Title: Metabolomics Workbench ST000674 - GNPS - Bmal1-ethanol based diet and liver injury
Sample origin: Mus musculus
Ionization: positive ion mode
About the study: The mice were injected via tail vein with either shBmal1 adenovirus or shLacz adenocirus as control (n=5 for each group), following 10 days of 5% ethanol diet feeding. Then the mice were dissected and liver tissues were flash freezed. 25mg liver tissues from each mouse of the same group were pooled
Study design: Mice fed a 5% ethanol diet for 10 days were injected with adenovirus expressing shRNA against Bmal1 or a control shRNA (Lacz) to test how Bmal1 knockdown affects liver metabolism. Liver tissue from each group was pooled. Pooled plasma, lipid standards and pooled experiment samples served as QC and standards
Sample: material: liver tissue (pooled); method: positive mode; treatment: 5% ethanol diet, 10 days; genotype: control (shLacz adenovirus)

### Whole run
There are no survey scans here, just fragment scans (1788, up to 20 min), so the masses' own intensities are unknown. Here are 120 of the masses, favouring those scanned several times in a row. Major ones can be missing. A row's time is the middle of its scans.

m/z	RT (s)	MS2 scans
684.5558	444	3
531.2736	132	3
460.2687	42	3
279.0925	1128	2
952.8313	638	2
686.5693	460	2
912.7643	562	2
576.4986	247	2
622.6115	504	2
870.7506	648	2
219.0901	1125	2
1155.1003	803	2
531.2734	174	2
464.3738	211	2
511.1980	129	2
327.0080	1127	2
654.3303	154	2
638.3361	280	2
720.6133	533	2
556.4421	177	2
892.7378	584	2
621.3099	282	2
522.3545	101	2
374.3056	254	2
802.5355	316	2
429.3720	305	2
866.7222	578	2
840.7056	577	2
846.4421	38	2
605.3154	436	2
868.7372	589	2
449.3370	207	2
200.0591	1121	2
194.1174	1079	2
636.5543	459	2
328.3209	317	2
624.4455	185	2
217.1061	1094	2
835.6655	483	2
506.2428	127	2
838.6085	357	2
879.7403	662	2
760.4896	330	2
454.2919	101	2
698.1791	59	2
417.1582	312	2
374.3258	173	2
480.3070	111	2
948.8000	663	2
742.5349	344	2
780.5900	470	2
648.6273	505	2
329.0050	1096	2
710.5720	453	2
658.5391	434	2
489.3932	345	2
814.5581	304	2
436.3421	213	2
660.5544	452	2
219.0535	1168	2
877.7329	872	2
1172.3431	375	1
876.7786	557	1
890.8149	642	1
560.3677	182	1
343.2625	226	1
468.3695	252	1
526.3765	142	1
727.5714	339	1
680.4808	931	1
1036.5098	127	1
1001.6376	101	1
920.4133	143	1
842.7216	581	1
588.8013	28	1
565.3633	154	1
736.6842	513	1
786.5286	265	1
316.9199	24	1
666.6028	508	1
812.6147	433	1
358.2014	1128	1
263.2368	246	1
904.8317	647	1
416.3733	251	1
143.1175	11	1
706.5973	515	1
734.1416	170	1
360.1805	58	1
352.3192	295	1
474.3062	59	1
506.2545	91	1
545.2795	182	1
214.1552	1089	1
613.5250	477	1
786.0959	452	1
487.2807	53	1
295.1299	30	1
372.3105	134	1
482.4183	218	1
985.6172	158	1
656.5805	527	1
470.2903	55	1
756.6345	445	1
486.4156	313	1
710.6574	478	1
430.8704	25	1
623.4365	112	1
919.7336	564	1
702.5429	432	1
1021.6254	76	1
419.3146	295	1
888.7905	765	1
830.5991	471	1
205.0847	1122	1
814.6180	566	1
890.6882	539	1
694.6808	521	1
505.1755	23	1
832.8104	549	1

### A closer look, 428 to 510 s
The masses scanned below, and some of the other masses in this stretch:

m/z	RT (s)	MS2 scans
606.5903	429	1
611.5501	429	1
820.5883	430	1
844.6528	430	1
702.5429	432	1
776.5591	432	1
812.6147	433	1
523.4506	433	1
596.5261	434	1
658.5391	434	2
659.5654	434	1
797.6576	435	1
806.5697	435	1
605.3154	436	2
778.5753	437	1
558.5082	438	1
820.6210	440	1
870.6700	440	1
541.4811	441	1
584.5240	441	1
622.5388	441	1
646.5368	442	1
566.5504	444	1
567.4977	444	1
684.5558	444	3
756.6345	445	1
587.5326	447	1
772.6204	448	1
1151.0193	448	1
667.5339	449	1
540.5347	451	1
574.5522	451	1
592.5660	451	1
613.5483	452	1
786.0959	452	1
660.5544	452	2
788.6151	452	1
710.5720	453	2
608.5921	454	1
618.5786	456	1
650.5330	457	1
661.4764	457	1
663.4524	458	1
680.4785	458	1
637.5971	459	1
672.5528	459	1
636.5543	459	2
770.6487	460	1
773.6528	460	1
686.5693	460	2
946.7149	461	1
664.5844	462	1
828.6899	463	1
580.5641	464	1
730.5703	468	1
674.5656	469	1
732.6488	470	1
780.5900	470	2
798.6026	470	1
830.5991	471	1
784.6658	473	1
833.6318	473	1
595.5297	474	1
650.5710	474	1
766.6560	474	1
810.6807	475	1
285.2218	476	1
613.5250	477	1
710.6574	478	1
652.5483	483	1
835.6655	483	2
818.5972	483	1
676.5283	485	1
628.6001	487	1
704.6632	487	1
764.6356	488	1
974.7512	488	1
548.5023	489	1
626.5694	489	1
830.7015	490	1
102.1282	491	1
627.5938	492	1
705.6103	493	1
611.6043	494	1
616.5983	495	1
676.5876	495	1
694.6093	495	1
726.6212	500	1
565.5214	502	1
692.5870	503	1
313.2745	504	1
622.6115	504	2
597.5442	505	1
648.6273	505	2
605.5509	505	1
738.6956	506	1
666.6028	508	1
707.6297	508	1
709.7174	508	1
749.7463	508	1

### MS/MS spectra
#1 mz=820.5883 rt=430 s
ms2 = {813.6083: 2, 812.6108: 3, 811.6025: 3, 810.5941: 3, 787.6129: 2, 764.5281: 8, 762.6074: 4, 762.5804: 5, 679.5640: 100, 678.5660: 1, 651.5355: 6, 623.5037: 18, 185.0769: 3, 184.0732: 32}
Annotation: Ion formula probably C47H83NO8P+.

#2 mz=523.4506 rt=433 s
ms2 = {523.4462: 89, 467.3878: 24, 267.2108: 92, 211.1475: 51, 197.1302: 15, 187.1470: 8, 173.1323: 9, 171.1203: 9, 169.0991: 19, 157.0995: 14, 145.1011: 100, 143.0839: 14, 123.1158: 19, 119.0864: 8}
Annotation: Mass differences fit C4H8 to 467.3878. Low-mass fragments fit 173.1323 C13H17+, 145.1011 C11H13+, 119.0864 C9H11+. No formula scored well. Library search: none.

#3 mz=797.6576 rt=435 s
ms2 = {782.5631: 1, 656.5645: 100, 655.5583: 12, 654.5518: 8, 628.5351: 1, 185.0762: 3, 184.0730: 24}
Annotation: Likely the lipid SM 41:3;O2 (C46H89N2O6P, [M+H]+). Estimated probability 0.90.
Peak assignments: m/z 184.0730 C5H15NO4P+

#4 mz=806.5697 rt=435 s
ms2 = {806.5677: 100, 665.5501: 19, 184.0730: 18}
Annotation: The ion is C46H81NO8P+. Estimated probability 0.99. Class: Glycerophospholipids.
Peak assignments: m/z 184.0730 C5H15NO4P+ | m/z 665.5501 C44H73O4+ | m/z 806.5677 precursor

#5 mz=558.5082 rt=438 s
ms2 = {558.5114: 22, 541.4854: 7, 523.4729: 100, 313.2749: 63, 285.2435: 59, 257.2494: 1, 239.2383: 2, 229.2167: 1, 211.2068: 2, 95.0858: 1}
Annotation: [M+NH4]+ of DG 14:0_16:0, C33H64O5 (rule-based lipid annotation).
Peak assignments: m/z 285.2435 C17H33O3+ | m/z 313.2749 C19H37O3+ | m/z 523.4729 C33H63O4+ (loss of H2O + NH3) | m/z 541.4854 C33H65O5+ (loss of NH3) | m/z 558.5114 precursor

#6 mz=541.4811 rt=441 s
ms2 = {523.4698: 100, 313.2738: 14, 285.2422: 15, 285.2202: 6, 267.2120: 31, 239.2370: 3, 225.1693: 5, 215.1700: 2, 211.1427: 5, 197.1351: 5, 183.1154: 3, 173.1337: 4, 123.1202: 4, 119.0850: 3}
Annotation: Elutes with scan 5, and together they fit one molecule, C33H64O5, as [M+NH4]+ there and [M+H]+ here. So this ion is probably C33H65O5+.
Peak assignments: m/z 173.1337 C13H17+ | m/z 267.2120 C20H27+ | m/z 285.2202 C20H29O+ | m/z 285.2422 C17H33O3+ | m/z 313.2738 C19H37O3+ | m/z 523.4698 C33H63O4+ (loss of H2O)

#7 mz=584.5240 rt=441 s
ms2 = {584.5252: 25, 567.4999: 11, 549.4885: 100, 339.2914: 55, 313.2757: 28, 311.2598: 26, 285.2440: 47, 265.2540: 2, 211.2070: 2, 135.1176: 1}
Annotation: [M+NH4]+ of DG 32:1, C35H66O5 (rule-based lipid annotation).
Peak assignments: m/z 285.2440 C17H33O3+ | m/z 311.2598 C19H35O3+ | m/z 313.2757 C19H37O3+ | m/z 339.2914 C21H39O3+ | m/z 549.4885 C35H65O4+ (loss of H2O + NH3) | m/z 567.4999 C35H67O5+ (loss of NH3) | m/z 584.5252 precursor

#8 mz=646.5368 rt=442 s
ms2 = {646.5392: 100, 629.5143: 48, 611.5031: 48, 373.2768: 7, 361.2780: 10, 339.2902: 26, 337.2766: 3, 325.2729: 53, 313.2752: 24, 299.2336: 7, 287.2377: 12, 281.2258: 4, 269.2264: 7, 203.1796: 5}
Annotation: Ion formula probably C40H72NO5+.
Peak assignments: m/z 203.1796 C15H23+ | m/z 269.2264 C20H29+ | m/z 281.2258 C21H29+ | m/z 287.2377 C20H31O+ | m/z 313.2752 C19H37O3+ | m/z 325.2729 C20H37O3+ | m/z 339.2902 C21H39O3+ | m/z 611.5031 C40H67O4+ (loss of H2O + NH3) | m/z 629.5143 C40H69O5+ (loss of NH3) | m/z 646.5392 precursor

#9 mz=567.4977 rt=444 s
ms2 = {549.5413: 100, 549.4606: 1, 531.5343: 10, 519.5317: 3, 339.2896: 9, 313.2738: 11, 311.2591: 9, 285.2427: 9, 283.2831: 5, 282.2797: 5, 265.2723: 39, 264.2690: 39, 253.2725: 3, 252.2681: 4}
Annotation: Elutes with scan 7, and the two masses fit one molecule, C35H66O5, as [M+NH4]+ there and [M+H]+ here. That would make the ion C35H67O5+.

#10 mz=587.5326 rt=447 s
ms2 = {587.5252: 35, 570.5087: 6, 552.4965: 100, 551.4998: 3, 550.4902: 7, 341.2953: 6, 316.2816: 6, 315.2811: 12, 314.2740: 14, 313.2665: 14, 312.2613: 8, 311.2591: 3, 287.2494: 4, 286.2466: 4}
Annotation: Mass differences fit H2O + NH3 to 552.4965. Ranked ion formulas (unconfirmed): C34H71N2O5+, score 0.66. If right, neutral C34H67NO5, [M+NH4]+. Assuming C34H71N2O5+: assigned ions: 570.5087 C34H68NO5+, 552.4965 C34H66NO4+, 315.2811 C21H35N2+, 287.2494 C19H31N2+. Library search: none.

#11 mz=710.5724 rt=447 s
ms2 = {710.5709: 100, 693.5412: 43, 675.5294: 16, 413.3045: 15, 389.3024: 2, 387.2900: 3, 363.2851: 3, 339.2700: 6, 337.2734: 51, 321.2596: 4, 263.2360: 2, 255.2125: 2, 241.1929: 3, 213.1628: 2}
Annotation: diacylglycerol; DG 18:2_24:6; C45H72O5; [M+NH4]+. Double-bond positions are not determined.
Peak assignments: m/z 321.2596 C24H33+ | m/z 337.2734 C21H37O3+ | m/z 339.2700 C24H35O+ | m/z 387.2900 C25H39O3+ | m/z 413.3045 C27H41O3+ | m/z 693.5412 C45H73O5+ (loss of NH3) | m/z 710.5709 precursor

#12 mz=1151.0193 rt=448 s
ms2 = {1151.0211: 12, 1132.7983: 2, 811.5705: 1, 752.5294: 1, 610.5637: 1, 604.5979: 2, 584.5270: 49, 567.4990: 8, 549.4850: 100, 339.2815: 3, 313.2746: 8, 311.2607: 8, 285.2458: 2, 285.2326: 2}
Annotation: The ion is C70H136NO10+. This ion alone may not settle the call. Much of the strong signal is not assigned to this ion.

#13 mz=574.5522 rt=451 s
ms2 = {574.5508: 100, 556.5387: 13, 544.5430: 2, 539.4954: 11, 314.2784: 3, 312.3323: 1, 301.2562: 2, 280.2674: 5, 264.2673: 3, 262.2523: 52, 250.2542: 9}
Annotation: Ranked ion formulas (unconfirmed): C38H72NO2+, score 0.87. Assuming C38H72NO2+: fragments: 264.2673 C18H34N+, 262.2523 C18H32N+, 250.2542 C17H32N+. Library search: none.

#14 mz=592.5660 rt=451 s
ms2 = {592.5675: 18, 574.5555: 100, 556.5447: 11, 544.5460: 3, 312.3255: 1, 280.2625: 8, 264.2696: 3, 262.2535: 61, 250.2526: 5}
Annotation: A weak lead: Cer 38:2;O2, C38H73NO3, [M+H]+. Estimated probability 0.59.
Peak assignments: m/z 250.2526 C17H32N+ | m/z 262.2535 C18H32N+ | m/z 280.2625 C18H34NO+ | m/z 556.5447 C38H70NO+ (loss of 2 H2O) | m/z 574.5555 C38H72NO2+ (loss of H2O) | m/z 592.5675 precursor

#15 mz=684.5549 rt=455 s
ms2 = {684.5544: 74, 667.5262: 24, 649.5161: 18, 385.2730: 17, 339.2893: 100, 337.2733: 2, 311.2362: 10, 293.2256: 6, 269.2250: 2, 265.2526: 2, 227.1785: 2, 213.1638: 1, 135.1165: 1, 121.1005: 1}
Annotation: The fragments point to diacylglycerol: DG 18:1_22:6, C43H70O5, [M+NH4]+.
Peak assignments: m/z 293.2256 C22H29+ | m/z 311.2362 C22H31O+ | m/z 339.2893 C21H39O3+ | m/z 385.2730 C25H37O3+ | m/z 649.5161 C43H69O4+ (loss of H2O + NH3) | m/z 667.5262 C43H71O5+ (loss of NH3) | m/z 684.5544 precursor

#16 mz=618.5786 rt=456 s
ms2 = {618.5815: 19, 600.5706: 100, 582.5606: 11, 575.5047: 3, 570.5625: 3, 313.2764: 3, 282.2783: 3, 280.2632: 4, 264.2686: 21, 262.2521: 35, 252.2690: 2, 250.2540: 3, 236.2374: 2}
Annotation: A weak lead: Cer 40:3;O2, C40H75NO3, [M+H]+. Estimated probability 0.57.
Peak assignments: m/z 262.2521 C18H32N+ | m/z 264.2686 C18H34N+ | m/z 582.5606 C40H72NO+ (loss of 2 H2O) | m/z 600.5706 C40H74NO2+ (loss of H2O) | m/z 618.5815 precursor

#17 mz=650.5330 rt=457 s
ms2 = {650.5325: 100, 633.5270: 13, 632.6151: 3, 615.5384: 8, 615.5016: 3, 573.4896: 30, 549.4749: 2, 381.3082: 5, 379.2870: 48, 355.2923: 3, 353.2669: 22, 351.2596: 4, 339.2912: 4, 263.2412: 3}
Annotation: Ion formula probably C39H72NO6+.
Peak assignments: m/z 339.2912 C21H39O3+ | m/z 353.2669 C21H37O4+ | m/z 379.2870 C23H39O4+ | m/z 573.4896 C37H65O4+ (loss of C2H7NO2) | m/z 615.5016 C39H67O5+ (loss of H2O + NH3) | m/z 650.5325 precursor

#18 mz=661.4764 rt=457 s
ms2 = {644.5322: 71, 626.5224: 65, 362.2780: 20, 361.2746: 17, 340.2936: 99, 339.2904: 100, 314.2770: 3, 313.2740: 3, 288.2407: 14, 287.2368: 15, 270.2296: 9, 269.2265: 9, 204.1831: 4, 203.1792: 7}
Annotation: Ion formula probably C36H70O8P+. Much of the strong signal is not assigned to this ion.

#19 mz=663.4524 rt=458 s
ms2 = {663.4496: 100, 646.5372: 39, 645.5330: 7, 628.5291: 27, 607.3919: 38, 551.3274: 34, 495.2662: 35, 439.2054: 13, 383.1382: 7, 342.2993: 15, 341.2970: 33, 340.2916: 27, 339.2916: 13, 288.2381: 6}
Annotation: Ion C42H64O4P+, likely [M+H]+ of C42H63O4P; structure open. Estimated probability 0.92. Class: Organic phosphoric acids and derivatives.
Peak assignments: m/z 439.2054 C26H32O4P+ | m/z 495.2662 C30H40O4P+ | m/z 551.3274 C34H48O4P+ | m/z 607.3919 C38H56O4P+ (loss of C4H8) | m/z 663.4496 precursor
Ranked candidates for C42H63O4P [M+H]+: Tris(2,4-di-tert-butylphenyl)phosphate, CC(C)(C)c1ccc(OP(=O)(Oc2ccc(C(C)(C)C)cc2C(C)(C)C)Oc2ccc(C(C)(C)C)cc2C(C)(C)C)c(C(C)(C)C)c1 (0.47) | other (0.53)

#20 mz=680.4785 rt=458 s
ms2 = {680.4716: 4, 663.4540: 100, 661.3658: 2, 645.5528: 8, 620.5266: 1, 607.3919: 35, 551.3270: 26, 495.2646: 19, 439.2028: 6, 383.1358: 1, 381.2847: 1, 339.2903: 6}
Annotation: Elutes with scan 19, and together they fit one molecule, C42H63O4P, as [M+H]+ there and [M+NH4]+ here. Tentatively Tris(2,4-di-tert-butylphenyl)phosphate, CC(C)(C)c1ccc(OP(=O)(Oc2ccc(C(C)(C)C)cc2C(C)(C)C)Oc2ccc(C(C)(C)C)cc2C(C)(C)C)c(C(C)(C)C)c1 (C42H63O4P, [M+NH4]+). Estimated probability 0.62. Class: Organic phosphoric acids and derivatives.
Peak assignments: m/z 439.2028 C26H32O4P+ | m/z 495.2646 C30H40O4P+ | m/z 551.3270 C34H48O4P+ | m/z 607.3919 C38H56O4P+ (loss of C4H11N) | m/z 663.4540 C42H64O4P+ (loss of NH3)
Ranked candidates for C42H63O4P [M+NH4]+: Tris(2,4-di-tert-butylphenyl)phosphate, CC(C)(C)c1ccc(OP(=O)(Oc2ccc(C(C)(C)C)cc2C(C)(C)C)Oc2ccc(C(C)(C)C)cc2C(C)(C)C)c(C(C)(C)C)c1 (0.62) | tris(3,5-ditert-butylphenyl) phosphate, CC(C)(C)c1cc(OP(=O)(Oc2cc(C(C)(C)C)cc(C(C)(C)C)c2)Oc2cc(C(C)(C)C)cc(C(C)(C)C)c2)cc(C(C)(C)C)c1 (0.04) | other (0.34)

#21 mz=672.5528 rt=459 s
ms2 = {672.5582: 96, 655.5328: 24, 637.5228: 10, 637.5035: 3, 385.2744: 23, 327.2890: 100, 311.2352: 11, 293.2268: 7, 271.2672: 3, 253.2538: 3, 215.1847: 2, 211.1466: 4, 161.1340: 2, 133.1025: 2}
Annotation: The fragments point to diacylglycerol: DG 17:0_22:6, C42H70O5, [M+NH4]+.
Peak assignments: m/z 293.2268 C22H29+ | m/z 311.2352 C22H31O+ | m/z 327.2890 C20H39O3+ | m/z 385.2744 C25H37O3+ | m/z 637.5228 C42H69O4+ (loss of H2O + NH3) | m/z 655.5328 C42H71O5+ (loss of NH3) | m/z 672.5582 precursor

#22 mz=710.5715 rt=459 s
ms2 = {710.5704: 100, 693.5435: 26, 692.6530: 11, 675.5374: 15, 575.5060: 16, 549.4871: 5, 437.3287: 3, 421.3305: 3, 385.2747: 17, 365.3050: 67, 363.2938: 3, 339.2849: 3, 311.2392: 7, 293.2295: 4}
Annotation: The fragments point to diacylglycerol: DG 20:2_22:6, C45H72O5, [M+NH4]+.
Peak assignments: m/z 311.2392 C22H31O+ | m/z 365.3050 C23H41O3+ | m/z 385.2747 C25H37O3+ | m/z 549.4871 C35H65O4+ | m/z 575.5060 C37H67O4+ | m/z 675.5374 C45H71O4+ (loss of H2O + NH3) | m/z 693.5435 C45H73O5+ (loss of NH3) | m/z 710.5704 precursor

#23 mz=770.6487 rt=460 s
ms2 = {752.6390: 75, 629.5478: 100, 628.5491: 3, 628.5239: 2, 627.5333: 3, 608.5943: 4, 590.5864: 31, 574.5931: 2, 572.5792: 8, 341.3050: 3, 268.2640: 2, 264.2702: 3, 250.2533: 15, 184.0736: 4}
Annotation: The ion is C45H88NO8+. Estimated probability 0.90.
Peak assignments: m/z 250.2533 C17H32N+ | m/z 572.5792 C39H74NO+ | m/z 590.5864 C39H76NO2+ | m/z 608.5943 C39H78NO3+ | m/z 752.6390 C45H86NO7+ (loss of H2O)

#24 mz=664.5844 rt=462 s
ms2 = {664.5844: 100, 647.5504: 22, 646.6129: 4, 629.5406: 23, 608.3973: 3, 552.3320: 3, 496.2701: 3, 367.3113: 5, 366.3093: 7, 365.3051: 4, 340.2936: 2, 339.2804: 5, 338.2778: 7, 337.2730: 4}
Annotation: The ion is C41H78NO5+.

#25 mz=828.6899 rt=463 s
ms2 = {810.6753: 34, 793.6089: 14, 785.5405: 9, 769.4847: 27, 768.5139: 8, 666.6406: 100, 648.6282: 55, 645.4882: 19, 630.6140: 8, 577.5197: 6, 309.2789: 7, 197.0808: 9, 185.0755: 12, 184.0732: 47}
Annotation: Mass differences fit C6H10O5 to 666.6406, C6H12O6 to 648.6282. No formula scored well. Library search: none.

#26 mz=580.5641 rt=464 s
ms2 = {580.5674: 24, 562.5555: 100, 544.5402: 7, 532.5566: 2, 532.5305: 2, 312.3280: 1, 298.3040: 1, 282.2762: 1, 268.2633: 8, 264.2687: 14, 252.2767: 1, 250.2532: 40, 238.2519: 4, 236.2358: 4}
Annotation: A weak lead: Cer 37:1;O2, C37H73NO3, [M+H]+. Estimated probability 0.67.
Peak assignments: m/z 250.2532 C17H32N+ | m/z 264.2687 C18H34N+ | m/z 268.2633 C17H34NO+ | m/z 562.5555 C37H72NO2+ (loss of H2O) | m/z 580.5674 precursor

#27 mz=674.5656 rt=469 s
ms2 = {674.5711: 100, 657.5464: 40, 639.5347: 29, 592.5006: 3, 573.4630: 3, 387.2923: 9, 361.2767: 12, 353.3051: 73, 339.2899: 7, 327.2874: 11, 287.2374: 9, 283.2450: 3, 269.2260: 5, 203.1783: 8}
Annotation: Ion formula probably C42H76NO5+.
Peak assignments: m/z 203.1783 C15H23+ | m/z 269.2260 C20H29+ | m/z 287.2374 C20H31O+ | m/z 327.2874 C20H39O3+ | m/z 339.2899 C21H39O3+ | m/z 353.3051 C22H41O3+ | m/z 361.2767 C26H35N+• | m/z 387.2923 C25H39O3+ | m/z 639.5347 C42H71O4+ (loss of H2O + NH3) | m/z 657.5464 C42H73O5+ (loss of NH3) | m/z 674.5711 precursor

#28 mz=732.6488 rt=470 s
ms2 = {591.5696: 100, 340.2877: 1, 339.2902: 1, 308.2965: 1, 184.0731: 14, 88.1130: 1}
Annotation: Ranked ion formulas (unconfirmed): C46H86NO5+, score 0.62. If right, neutral C46H82O5, [M+NH4]+. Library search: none.

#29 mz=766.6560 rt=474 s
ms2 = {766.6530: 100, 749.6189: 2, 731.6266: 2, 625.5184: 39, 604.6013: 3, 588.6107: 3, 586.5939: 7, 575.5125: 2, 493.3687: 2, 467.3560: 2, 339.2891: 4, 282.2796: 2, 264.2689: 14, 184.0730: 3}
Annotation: Ion formula probably C46H88NO7+.

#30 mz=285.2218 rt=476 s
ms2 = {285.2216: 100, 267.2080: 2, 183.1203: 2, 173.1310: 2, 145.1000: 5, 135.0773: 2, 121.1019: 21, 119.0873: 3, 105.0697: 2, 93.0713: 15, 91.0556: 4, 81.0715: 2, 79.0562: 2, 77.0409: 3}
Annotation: Low-mass fragments fit 121.1019 C9H13+, 105.0697 C8H9+. No formula scored well. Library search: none.

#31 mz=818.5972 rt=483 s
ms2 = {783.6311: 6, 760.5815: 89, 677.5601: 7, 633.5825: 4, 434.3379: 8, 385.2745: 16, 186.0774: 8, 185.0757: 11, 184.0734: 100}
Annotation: Ion C48H85NO7P+, likely [M+H]+ of C48H84NO7P; structure open. Estimated probability 0.81.
Peak assignments: m/z 184.0734 C5H15NO4P+ | m/z 385.2745 C25H37O3+ | m/z 434.3379 C23H49NO4P+ | m/z 760.5815 C46H81O6P+•

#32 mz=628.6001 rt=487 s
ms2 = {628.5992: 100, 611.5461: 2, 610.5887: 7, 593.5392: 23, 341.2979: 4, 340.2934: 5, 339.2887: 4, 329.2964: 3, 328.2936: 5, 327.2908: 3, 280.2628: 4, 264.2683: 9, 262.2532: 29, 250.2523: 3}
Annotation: A weak lead: Cer 42:3;O2, C42H79NO3, [M+H-H2O]+. A better scan would help confirm this. Estimated probability 0.57.
Peak assignments: m/z 250.2523 C17H32N+ | m/z 262.2532 C18H32N+ | m/z 264.2683 C18H34N+ | m/z 280.2628 C18H34NO+ | m/z 610.5887 C42H76NO+ (loss of H2O) | m/z 628.5992 precursor

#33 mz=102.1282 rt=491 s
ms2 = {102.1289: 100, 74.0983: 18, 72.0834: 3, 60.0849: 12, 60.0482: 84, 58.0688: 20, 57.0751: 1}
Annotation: Ion formula probably C6H16N+. Much of the strong signal is not assigned to this ion.

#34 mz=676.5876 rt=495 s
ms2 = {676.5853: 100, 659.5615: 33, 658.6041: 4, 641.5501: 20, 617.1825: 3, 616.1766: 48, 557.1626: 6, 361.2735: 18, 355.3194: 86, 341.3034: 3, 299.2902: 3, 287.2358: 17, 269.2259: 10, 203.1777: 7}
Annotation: Lipid: DG 19:0_20:4 (C42H74O5, [M+NH4]+). Double-bond positions are not determined.
Peak assignments: m/z 269.2259 C20H29+ | m/z 287.2358 C20H31O+ | m/z 355.3194 C22H43O3+ | m/z 361.2735 C23H37O3+ | m/z 641.5501 C42H73O4+ (loss of H2O + NH3) | m/z 659.5615 C42H75O5+ (loss of NH3) | m/z 676.5853 precursor

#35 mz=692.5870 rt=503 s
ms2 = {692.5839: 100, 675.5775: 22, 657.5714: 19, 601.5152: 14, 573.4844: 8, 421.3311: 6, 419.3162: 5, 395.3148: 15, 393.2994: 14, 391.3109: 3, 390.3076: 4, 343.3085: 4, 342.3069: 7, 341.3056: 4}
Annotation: Ion formula probably C42H78NO6+. Estimated probability 0.69.
Peak assignments: m/z 341.3056 C21H41O3+ | m/z 391.3109 C24H41NO3+• | m/z 393.2994 C24H41O4+ | m/z 395.3148 C24H43O4+ | m/z 419.3162 C26H43O4+ | m/z 421.3311 C26H45O4+ | m/z 573.4844 C37H65O4+ | m/z 657.5714 C42H75NO4+• | m/z 675.5775 C42H77NO5+• | m/z 692.5839 precursor

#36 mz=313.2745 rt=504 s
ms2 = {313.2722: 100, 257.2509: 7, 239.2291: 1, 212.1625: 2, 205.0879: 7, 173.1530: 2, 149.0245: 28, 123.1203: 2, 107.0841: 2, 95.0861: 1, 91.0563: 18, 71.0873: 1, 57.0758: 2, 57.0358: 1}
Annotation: Ion formula probably C19H37O3+. Possibly formed in the source.

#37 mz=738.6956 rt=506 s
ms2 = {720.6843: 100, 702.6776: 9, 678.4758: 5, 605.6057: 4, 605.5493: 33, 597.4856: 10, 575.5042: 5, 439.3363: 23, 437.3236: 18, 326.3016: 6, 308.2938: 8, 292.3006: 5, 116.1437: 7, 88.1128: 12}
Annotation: Ion C46H92NO5+, likely [M+H]+ of C46H91NO5; structure open. Estimated probability 0.77. Class: Sphingolipids.
Peak assignments: m/z 88.1128 C5H14N+ | m/z 116.1437 C7H18N+ | m/z 292.3006 C20H38N+ | m/z 308.2938 C20H38NO+ | m/z 605.6057 C44H77+ | m/z 702.6776 C46H88NO3+ (loss of 2 H2O) | m/z 720.6843 C46H90NO4+ (loss of H2O)

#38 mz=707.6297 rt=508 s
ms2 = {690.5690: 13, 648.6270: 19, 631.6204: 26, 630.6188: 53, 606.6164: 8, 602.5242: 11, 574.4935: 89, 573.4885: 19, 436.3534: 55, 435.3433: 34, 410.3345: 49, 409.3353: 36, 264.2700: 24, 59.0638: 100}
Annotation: The ion is C43H83N2O5+. This ion alone may not settle the call.

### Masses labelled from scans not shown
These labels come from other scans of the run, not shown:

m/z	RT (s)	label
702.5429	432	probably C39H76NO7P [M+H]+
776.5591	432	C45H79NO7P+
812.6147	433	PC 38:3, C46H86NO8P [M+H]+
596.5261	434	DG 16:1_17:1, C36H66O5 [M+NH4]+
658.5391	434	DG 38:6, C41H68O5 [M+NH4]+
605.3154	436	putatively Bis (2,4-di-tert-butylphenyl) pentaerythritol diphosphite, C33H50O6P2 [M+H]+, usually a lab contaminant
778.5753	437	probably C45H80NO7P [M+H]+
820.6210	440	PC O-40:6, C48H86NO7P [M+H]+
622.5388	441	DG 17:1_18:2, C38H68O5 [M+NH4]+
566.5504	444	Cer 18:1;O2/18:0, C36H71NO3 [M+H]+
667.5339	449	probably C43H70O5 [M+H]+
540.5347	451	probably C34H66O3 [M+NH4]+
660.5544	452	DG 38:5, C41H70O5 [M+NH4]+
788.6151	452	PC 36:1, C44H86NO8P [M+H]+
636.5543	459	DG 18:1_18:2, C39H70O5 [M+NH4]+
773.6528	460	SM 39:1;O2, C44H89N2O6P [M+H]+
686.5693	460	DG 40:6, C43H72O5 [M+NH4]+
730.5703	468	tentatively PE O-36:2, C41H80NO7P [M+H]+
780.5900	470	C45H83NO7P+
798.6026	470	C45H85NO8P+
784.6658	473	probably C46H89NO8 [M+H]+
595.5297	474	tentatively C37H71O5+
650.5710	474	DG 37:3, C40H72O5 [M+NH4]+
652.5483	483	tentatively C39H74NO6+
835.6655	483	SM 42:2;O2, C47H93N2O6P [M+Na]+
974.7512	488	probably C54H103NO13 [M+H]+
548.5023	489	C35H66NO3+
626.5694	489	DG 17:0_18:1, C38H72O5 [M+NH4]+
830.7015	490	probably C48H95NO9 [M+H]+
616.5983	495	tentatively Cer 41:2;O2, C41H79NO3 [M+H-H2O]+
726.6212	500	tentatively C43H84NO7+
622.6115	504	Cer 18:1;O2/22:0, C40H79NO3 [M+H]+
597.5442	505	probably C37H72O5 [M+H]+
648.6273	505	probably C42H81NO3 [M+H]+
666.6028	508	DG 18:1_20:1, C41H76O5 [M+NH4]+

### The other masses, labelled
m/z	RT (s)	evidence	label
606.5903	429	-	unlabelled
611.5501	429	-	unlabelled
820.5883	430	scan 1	tentatively C47H83NO8P+
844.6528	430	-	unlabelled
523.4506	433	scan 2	unlabelled
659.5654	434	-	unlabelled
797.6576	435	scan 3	likely SM 41:3;O2, C46H89N2O6P [M+H]+
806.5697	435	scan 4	C46H81NO8P+
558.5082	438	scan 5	DG 14:0_16:0, C33H64O5 [M+NH4]+
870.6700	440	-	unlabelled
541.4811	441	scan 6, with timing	probably [M+H]+ of the molecule that gives 558.5082 (DG 14:0_16:0)
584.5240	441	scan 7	DG 32:1, C35H66O5 [M+NH4]+
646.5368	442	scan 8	tentatively C40H72NO5+
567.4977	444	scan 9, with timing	probably [M+H]+ of the molecule that gives 584.5240 (DG 32:1)
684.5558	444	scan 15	DG 18:1_22:6, C43H70O5 [M+NH4]+
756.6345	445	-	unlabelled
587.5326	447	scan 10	unlabelled
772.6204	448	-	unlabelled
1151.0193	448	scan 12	probably C70H136NO10+ (the spectrum may be mixed)
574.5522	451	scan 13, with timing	probably [M+H-H2O]+ of the molecule that gives 592.5660 (tentatively Cer 38:2;O2)
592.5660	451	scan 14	tentatively Cer 38:2;O2, C38H73NO3 [M+H]+
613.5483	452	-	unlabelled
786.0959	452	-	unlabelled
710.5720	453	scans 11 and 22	DG 18:2_24:6, C45H72O5 [M+NH4]+
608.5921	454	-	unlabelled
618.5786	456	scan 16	tentatively Cer 40:3;O2, C40H75NO3 [M+H]+
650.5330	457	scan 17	tentatively C39H72NO6+
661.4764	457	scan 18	tentatively C36H70O8P+ (the spectrum may be mixed)
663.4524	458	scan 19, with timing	probably [M+H]+ of the molecule that gives 680.4785 (tentatively Tris(2,4-di-tert-butylphenyl)phosphate), usually a lab contaminant
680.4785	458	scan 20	tentatively Tris(2,4-di-tert-butylphenyl)phosphate, C42H63O4P [M+NH4]+, usually a lab contaminant
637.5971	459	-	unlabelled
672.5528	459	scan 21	DG 17:0_22:6, C42H70O5 [M+NH4]+
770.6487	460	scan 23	C45H88NO8+
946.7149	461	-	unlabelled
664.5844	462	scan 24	probably C41H78NO5+
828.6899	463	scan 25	unlabelled
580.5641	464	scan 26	tentatively Cer 37:1;O2, C37H73NO3 [M+H]+
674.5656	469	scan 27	tentatively C42H76NO5+
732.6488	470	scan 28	unlabelled
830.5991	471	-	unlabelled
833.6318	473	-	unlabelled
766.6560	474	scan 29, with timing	probably [M+H-H2O]+ of the molecule that gives 784.6658 (C46H89NO8)
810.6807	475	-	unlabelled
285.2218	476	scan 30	unlabelled
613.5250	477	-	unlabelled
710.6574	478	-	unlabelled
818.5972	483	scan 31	probably C48H84NO7P [M+H]+
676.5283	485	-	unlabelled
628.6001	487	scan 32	tentatively Cer 42:3;O2, C42H79NO3 [M+H-H2O]+
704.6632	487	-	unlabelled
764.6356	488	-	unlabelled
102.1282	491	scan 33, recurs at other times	tentatively C6H16N+ (the spectrum may be mixed) (perhaps background, or a peak's tail)
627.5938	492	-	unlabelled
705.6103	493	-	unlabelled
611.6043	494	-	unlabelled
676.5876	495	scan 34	DG 19:0_20:4, C42H74O5 [M+NH4]+
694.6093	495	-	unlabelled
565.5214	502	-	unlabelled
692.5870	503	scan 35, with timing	tentatively C42H78NO6+, though it may just be [M+2Na-H]+ of the molecule that gives 648.6273 (C42H81NO3)
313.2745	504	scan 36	tentatively C19H37O3+
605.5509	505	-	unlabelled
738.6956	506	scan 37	probably C46H91NO5 [M+H]+
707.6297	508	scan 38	probably C43H83N2O5+
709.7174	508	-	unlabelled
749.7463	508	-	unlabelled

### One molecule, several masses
- At 438 s, 2 masses probably come from one molecule, DG 14:0_16:0 (C33H64O5): 558.5082 [M+NH4]+ and 541.4811 [M+H]+.
- At 441 s, 2 masses probably come from one molecule, DG 32:1 (C35H66O5): 584.5240 [M+NH4]+ and 567.4977 [M+H]+.
- At 451 s, 2 masses probably come from one molecule, tentatively Cer 38:2;O2 (C38H73NO3): 592.5660 [M+H]+ and 574.5522 [M+H-H2O]+.
- At 458 s, 2 masses probably come from one molecule, tentatively Tris(2,4-di-tert-butylphenyl)phosphate (C42H63O4P), usually a lab contaminant: 680.4785 [M+NH4]+ and 663.4524 [M+H]+.
- At 473 s, 2 masses probably come from one molecule, C46H89NO8: 784.6658 [M+H]+ and 766.6560 [M+H-H2O]+.